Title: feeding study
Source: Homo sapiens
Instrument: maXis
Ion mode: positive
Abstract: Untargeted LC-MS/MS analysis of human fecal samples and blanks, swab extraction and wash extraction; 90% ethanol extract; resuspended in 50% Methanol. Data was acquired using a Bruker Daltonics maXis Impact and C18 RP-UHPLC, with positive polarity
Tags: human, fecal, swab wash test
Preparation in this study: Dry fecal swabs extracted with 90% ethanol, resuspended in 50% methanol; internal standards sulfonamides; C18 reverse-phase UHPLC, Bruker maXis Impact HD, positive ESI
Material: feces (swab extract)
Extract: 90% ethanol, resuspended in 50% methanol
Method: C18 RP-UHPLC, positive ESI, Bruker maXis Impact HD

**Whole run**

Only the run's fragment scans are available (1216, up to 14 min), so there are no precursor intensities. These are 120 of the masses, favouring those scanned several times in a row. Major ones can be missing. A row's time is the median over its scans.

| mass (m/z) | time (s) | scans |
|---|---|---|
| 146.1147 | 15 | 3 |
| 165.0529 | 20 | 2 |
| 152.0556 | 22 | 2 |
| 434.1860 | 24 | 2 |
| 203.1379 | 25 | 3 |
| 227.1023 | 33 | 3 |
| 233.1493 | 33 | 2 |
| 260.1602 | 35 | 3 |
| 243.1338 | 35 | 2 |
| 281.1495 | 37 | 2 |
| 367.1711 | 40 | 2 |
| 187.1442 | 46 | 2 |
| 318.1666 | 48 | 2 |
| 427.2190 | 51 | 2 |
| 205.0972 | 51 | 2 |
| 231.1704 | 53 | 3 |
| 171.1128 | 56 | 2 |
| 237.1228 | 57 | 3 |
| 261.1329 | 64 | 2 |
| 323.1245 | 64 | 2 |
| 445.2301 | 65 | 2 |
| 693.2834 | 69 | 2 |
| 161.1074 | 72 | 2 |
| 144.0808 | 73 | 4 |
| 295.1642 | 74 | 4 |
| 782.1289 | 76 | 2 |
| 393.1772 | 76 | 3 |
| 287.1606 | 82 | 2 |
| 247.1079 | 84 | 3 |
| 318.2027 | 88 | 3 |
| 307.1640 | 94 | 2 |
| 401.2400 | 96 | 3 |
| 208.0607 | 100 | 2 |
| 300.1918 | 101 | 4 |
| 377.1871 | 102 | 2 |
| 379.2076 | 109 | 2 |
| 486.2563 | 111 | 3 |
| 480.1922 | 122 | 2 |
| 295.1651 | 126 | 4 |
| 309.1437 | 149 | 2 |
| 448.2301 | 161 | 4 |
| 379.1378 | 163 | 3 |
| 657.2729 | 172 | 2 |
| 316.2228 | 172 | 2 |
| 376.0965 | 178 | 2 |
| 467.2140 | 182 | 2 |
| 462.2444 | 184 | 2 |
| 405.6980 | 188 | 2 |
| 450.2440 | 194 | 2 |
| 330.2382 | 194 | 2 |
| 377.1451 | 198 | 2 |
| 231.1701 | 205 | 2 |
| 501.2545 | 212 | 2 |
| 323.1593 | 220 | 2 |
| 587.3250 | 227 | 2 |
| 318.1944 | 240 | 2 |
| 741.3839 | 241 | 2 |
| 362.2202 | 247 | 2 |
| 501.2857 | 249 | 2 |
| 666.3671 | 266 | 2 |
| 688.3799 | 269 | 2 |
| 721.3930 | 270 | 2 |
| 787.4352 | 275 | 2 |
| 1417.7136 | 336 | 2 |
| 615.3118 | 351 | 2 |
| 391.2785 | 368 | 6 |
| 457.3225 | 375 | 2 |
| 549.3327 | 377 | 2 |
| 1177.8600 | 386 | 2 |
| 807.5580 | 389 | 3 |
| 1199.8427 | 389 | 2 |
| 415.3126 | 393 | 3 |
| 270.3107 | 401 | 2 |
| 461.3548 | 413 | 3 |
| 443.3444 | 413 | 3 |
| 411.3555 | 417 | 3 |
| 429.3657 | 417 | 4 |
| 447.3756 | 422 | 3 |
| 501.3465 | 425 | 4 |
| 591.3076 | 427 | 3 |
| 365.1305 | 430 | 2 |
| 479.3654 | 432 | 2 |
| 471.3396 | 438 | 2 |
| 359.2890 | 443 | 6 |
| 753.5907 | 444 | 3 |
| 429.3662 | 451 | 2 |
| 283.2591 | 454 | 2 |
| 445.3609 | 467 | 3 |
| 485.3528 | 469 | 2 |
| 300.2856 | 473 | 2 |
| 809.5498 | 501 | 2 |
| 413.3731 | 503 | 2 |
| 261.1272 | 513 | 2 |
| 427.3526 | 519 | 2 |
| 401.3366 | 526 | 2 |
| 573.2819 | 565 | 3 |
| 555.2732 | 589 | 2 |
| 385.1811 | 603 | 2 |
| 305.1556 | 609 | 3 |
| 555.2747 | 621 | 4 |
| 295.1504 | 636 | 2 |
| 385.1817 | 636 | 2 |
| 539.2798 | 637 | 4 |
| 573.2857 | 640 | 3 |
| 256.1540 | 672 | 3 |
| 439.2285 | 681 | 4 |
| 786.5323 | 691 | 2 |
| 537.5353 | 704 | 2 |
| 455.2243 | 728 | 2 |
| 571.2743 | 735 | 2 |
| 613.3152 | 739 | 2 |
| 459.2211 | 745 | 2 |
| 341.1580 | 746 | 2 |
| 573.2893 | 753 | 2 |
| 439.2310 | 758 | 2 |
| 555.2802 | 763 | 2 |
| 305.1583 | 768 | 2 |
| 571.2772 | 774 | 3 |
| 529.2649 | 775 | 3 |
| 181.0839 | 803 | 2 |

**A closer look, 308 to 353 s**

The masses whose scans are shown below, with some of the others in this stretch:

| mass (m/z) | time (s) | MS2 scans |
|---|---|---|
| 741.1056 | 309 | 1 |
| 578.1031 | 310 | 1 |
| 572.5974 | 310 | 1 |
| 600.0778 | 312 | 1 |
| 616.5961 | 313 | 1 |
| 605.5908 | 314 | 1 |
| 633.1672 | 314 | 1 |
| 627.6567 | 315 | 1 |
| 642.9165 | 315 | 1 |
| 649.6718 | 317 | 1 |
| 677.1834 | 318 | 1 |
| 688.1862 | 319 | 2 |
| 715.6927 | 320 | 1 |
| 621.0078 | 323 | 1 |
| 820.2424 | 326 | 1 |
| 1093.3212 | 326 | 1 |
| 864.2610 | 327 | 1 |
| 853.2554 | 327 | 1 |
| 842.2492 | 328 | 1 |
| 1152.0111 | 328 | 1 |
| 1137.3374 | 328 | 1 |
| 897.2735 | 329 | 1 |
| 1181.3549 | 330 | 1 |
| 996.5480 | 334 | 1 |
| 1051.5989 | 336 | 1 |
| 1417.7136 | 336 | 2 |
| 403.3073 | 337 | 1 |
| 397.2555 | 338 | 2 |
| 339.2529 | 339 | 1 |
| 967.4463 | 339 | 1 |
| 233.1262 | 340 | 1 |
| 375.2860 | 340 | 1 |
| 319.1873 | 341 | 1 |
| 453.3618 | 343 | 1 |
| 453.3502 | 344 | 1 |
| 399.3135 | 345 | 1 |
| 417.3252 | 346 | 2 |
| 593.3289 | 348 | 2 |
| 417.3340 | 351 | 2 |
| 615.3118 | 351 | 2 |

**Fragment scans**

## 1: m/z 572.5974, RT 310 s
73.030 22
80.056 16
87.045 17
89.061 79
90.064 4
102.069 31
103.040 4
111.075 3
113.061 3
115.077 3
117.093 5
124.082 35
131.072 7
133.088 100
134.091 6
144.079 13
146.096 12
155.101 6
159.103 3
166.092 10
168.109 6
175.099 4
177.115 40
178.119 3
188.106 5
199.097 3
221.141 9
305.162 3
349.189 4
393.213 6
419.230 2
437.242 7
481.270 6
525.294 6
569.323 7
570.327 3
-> Fragments with one fitting formula: 146.096 C10H12N+, 73.030 C3H5O2+. No formula scored well. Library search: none.

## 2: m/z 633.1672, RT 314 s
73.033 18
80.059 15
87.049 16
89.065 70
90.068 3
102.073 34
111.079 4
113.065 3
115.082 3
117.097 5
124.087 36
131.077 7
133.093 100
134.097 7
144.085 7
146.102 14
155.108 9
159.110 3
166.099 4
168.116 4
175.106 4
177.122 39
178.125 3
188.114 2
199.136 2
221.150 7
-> Formula C29H25FN8O6S ([M+H]+), rings plus double bonds: 21. No structure assigned.
Peak formulas, by exact mass: 144.085 = C7H14NS+; 155.108 = C9H15O2+; 166.099 = C5H13FN3O2+

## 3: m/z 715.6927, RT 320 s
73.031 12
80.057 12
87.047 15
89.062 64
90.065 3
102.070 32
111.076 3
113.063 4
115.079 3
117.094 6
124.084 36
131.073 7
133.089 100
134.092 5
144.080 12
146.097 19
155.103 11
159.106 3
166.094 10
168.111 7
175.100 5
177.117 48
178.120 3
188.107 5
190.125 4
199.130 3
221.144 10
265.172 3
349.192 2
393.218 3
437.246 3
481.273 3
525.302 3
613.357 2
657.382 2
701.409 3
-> Fragments with one fitting formula: 146.097 C10H12N+, 144.080 C10H10N+. No formula scored well. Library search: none.

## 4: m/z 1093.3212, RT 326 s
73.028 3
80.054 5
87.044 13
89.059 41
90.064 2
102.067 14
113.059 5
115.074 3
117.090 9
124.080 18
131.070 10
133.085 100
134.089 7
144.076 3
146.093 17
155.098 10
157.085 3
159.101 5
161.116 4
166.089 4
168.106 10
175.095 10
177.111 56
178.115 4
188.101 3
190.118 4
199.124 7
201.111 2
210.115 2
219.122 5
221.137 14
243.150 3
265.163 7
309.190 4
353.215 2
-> Fragments with one fitting formula: 89.059 C4H9O2+, 87.044 C4H7O2+. Commonly read as 89.059 (polyethylene glycol unit), though other structures fit. No formula scored well. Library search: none.

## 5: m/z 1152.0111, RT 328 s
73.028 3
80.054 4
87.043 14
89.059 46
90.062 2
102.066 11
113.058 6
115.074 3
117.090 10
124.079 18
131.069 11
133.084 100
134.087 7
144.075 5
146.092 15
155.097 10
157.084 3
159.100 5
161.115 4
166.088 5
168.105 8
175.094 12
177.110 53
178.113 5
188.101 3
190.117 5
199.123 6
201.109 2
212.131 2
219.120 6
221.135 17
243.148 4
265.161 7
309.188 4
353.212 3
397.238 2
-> Fragments with one fitting formula: 89.059 C4H9O2+, 87.043 C4H7O2+. Commonly read as 89.059 (polyethylene glycol unit), though other structures fit. No formula scored well. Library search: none.

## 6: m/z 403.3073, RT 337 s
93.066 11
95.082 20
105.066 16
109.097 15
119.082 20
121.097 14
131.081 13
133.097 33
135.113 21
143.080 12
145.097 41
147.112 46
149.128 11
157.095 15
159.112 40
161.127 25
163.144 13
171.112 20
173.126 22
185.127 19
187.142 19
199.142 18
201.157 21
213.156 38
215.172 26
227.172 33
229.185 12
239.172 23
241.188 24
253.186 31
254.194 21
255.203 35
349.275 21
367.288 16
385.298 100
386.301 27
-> Precursor loses H2O to 385.298, 2 H2O to 367.288, 3 H2O to 349.275. Fragments with one fitting formula: 149.128 C6H17N2O2+, 147.112 C6H15N2O2+, 145.097 C6H13N2O2+. Ranked ion formulas (unconfirmed): C23H39N4O2+ 0.21. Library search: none.

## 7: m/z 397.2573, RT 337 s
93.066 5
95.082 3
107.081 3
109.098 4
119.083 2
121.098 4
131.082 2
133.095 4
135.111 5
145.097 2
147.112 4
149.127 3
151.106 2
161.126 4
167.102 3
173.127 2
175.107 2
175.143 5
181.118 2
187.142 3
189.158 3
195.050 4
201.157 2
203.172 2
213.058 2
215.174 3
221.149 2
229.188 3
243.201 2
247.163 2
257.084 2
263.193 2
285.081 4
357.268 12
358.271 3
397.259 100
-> Fragments with one fitting formula: 151.106 C5H15N2O3+, 147.112 C6H15N2O2+. No formula scored well. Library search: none.

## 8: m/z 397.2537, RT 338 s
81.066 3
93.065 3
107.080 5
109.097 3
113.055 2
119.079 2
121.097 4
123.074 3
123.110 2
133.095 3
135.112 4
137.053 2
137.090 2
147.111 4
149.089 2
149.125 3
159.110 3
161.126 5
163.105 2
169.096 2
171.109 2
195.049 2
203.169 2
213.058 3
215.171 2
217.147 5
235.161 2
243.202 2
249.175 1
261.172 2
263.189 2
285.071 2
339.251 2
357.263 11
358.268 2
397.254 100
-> Fragments with one fitting formula: 147.111 C6H15N2O2+, 135.112 C5H15N2O2+, 121.097 C4H13N2O2+, 107.080 C3H11N2O2+. No formula scored well. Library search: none.

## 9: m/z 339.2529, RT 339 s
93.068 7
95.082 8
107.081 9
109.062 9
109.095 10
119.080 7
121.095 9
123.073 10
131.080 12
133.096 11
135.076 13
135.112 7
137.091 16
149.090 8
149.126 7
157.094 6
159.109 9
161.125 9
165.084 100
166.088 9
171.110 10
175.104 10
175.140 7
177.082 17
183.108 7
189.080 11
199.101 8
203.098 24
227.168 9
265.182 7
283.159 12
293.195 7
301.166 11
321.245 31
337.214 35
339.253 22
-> Ion formula probably C20H35O4+. Much of the strong signal is not assigned to this ion.

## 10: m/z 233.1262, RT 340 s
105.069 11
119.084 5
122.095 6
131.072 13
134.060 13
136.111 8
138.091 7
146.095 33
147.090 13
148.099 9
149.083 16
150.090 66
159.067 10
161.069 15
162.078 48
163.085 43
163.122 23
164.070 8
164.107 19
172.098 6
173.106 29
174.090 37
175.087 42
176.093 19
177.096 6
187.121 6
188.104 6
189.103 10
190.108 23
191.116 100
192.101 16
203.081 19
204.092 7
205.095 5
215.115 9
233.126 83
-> Precursor loses C2H2O to 191.116, C2H4O2 to 173.106. No formula scored well. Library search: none.

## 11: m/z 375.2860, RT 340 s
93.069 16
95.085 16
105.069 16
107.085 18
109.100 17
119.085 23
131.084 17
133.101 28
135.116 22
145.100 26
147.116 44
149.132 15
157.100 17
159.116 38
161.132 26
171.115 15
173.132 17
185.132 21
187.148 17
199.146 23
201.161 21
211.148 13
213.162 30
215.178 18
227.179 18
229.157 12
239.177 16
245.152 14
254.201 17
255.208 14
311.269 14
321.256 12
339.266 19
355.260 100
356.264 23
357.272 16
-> Ion formula C24H39O3+; adduct and structure open.
Peak formulas, by exact mass: 93.069 = C7H9+; 95.085 = C7H11+; 105.069 = C8H9+; 107.085 = C8H11+; 119.085 = C9H11+; 133.101 = C10H13+; 135.116 = C10H15+; 145.100 = C11H13+; 147.116 = C11H15+; 149.132 = C11H17+; 157.100 = C12H13+; 159.116 = C12H15+; 161.132 = C12H17+; 173.132 = C13H17+; 185.132 = C14H17+; 187.148 = C14H19+; 199.146 = C15H19+; 213.162 = C16H21+; 215.178 = C16H23+; 227.179 = C17H23+; 245.152 = C16H21O2+; 321.256 = C24H33+ (loss of 3 H2O); 339.266 = C24H35O+ (loss of 2 H2O)

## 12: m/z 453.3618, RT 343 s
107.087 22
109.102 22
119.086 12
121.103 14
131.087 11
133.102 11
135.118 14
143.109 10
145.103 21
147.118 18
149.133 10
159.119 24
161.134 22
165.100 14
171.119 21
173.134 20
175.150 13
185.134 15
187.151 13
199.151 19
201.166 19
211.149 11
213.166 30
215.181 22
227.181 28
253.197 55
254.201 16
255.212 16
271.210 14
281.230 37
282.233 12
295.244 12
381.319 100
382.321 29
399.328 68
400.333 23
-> Precursor loses 3 H2O to 399.328. Fragments with one fitting formula: 149.133 C11H17+, 135.118 C10H15+, 133.102 C10H13+, 119.086 C9H11+, 109.102 C8H13+, 107.087 C8H11+. No formula scored well. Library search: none.

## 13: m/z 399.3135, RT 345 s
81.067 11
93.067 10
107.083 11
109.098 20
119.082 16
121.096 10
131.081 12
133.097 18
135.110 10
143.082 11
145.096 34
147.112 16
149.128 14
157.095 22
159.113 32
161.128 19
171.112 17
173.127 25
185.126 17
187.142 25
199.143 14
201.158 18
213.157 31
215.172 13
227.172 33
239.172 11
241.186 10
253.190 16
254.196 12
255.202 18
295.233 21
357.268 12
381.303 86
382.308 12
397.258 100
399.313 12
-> Precursor loses H2O to 381.303, C3H6 to 357.268. Fragments with one fitting formula: 145.096 C6H13N2O2+, 131.081 C5H11N2O2+, 121.096 C4H13N2O2+. No formula scored well. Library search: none.

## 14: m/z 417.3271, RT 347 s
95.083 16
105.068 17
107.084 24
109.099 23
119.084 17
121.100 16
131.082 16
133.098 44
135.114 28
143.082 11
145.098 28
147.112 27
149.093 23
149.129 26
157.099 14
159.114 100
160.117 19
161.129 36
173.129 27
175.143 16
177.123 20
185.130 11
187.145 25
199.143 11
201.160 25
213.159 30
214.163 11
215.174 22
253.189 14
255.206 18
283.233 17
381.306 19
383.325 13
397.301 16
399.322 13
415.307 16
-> Precursor loses 2 H2O to 381.306. Fragments with one fitting formula: 147.112 C6H15N2O2+. No formula scored well. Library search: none.

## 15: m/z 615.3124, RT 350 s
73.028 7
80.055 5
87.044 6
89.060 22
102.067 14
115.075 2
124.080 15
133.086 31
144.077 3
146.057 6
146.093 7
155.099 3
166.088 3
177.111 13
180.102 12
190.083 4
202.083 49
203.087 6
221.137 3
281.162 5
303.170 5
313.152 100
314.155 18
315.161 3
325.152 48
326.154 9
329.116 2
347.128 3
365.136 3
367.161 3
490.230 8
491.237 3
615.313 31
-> Tentatively Urobilinogen, CCC1=C(C)C(Cc2[nH]c(Cc3[nH]c(CC4NC(=O)C(C)=C4CC)c(C)c3CCC(=O)O)c(CCC(=O)O)c2C)NC1=O (C33H44N4O6, [M+Na]+).
Peak formulas, by exact mass: 73.028 = C3H5O2+; 87.044 = C4H7O2+; 146.057 = C7H9NNaO+; 180.102 = C10H14NO2+; 615.313 = C33H44N4NaO6+ precursor
Chance of each structure for C33H44N4O6 [M+Na]+: Urobilinogen, CCC1=C(C)C(Cc2[nH]c(Cc3[nH]c(CC4NC(=O)C(C)=C4CC)c(C)c3CCC(=O)O)c(CCC(=O)O)c2C)NC1=O: 0.53; CCC1=C(C)C(Cc2[nH]c(Cc3[nH]c(CC4NC(=O)C(CC)=C4C)c(C)c3CCC(=O)O)c(CCC(=O)O)c2C)NC1=O: 0.10; not listed: 0.37

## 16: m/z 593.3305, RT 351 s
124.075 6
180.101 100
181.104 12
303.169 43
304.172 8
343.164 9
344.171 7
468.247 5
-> Elutes with scan 15, and together they fit one molecule, C33H44N4O6, as [M+Na]+ there and [M+H]+ here. Tentatively Urobilinogen, CCC1=C(C)C(Cc2[nH]c(Cc3[nH]c(CC4NC(=O)C(C)=C4CC)c(C)c3CCC(=O)O)c(CCC(=O)O)c2C)NC1=O (C33H44N4O6, [M+H]+). Class: Tetrapyrroles and derivatives.
Peak formulas, by exact mass: 124.075 = C7H10NO+; 180.101 = C10H14NO2+; 303.169 = C17H23N2O3+; 343.164 = C19H23N2O4+; 468.247 = C26H34N3O5+
Chance of each structure for C33H44N4O6 [M+H]+: Urobilinogen, CCC1=C(C)C(Cc2[nH]c(Cc3[nH]c(CC4NC(=O)C(C)=C4CC)c(C)c3CCC(=O)O)c(CCC(=O)O)c2C)NC1=O: 0.65; CCC1=C(C)C(Cc2[nH]c(Cc3[nH]c(CC4NC(=O)C(CC)=C4C)c(C)c3CCC(=O)O)c(CCC(=O)O)c2C)NC1=O: 0.06; not listed: 0.29

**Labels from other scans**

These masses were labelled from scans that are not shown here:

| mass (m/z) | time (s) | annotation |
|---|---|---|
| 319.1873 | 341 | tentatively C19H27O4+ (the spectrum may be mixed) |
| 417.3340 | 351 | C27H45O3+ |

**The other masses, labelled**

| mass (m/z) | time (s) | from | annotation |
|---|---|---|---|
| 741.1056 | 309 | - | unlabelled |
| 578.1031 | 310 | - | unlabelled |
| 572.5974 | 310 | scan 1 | unlabelled |
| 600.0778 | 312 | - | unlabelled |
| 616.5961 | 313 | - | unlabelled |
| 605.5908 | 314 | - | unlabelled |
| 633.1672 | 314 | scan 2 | probably C29H25FN8O6S [M+H]+ |
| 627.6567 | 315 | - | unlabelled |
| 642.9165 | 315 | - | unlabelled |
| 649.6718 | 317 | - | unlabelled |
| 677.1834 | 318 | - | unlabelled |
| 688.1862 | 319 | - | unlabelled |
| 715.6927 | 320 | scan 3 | unlabelled |
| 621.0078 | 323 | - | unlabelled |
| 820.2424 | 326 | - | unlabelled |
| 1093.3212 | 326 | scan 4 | unlabelled |
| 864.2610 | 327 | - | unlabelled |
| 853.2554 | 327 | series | likely an ethoxylated polymer, one of a series with steps of C2H4O |
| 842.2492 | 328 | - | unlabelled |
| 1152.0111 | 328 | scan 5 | unlabelled |
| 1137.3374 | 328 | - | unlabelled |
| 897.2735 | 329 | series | likely an ethoxylated polymer, one of a series with steps of C2H4O |
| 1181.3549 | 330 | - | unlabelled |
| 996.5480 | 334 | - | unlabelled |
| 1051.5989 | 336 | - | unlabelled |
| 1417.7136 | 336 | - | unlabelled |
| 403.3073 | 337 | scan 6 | unlabelled |
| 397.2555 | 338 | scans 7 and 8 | unlabelled |
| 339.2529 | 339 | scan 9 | tentatively C20H35O4+ (the spectrum may be mixed) |
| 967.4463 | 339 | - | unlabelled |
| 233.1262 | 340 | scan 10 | unlabelled |
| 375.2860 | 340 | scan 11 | C24H39O3+ |
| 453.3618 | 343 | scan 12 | unlabelled |
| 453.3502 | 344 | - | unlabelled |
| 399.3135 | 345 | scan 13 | unlabelled |
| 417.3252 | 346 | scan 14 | unlabelled |
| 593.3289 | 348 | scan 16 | tentatively Urobilinogen, C33H44N4O6 [M+H]+ |
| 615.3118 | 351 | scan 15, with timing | probably [M+Na]+ of the molecule that gives 593.3289 (tentatively Urobilinogen) |

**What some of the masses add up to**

- At 348 s, 2 masses probably come from one molecule, tentatively Urobilinogen (C33H44N4O6): 593.3289 [M+H]+ and 615.3118 [M+Na]+.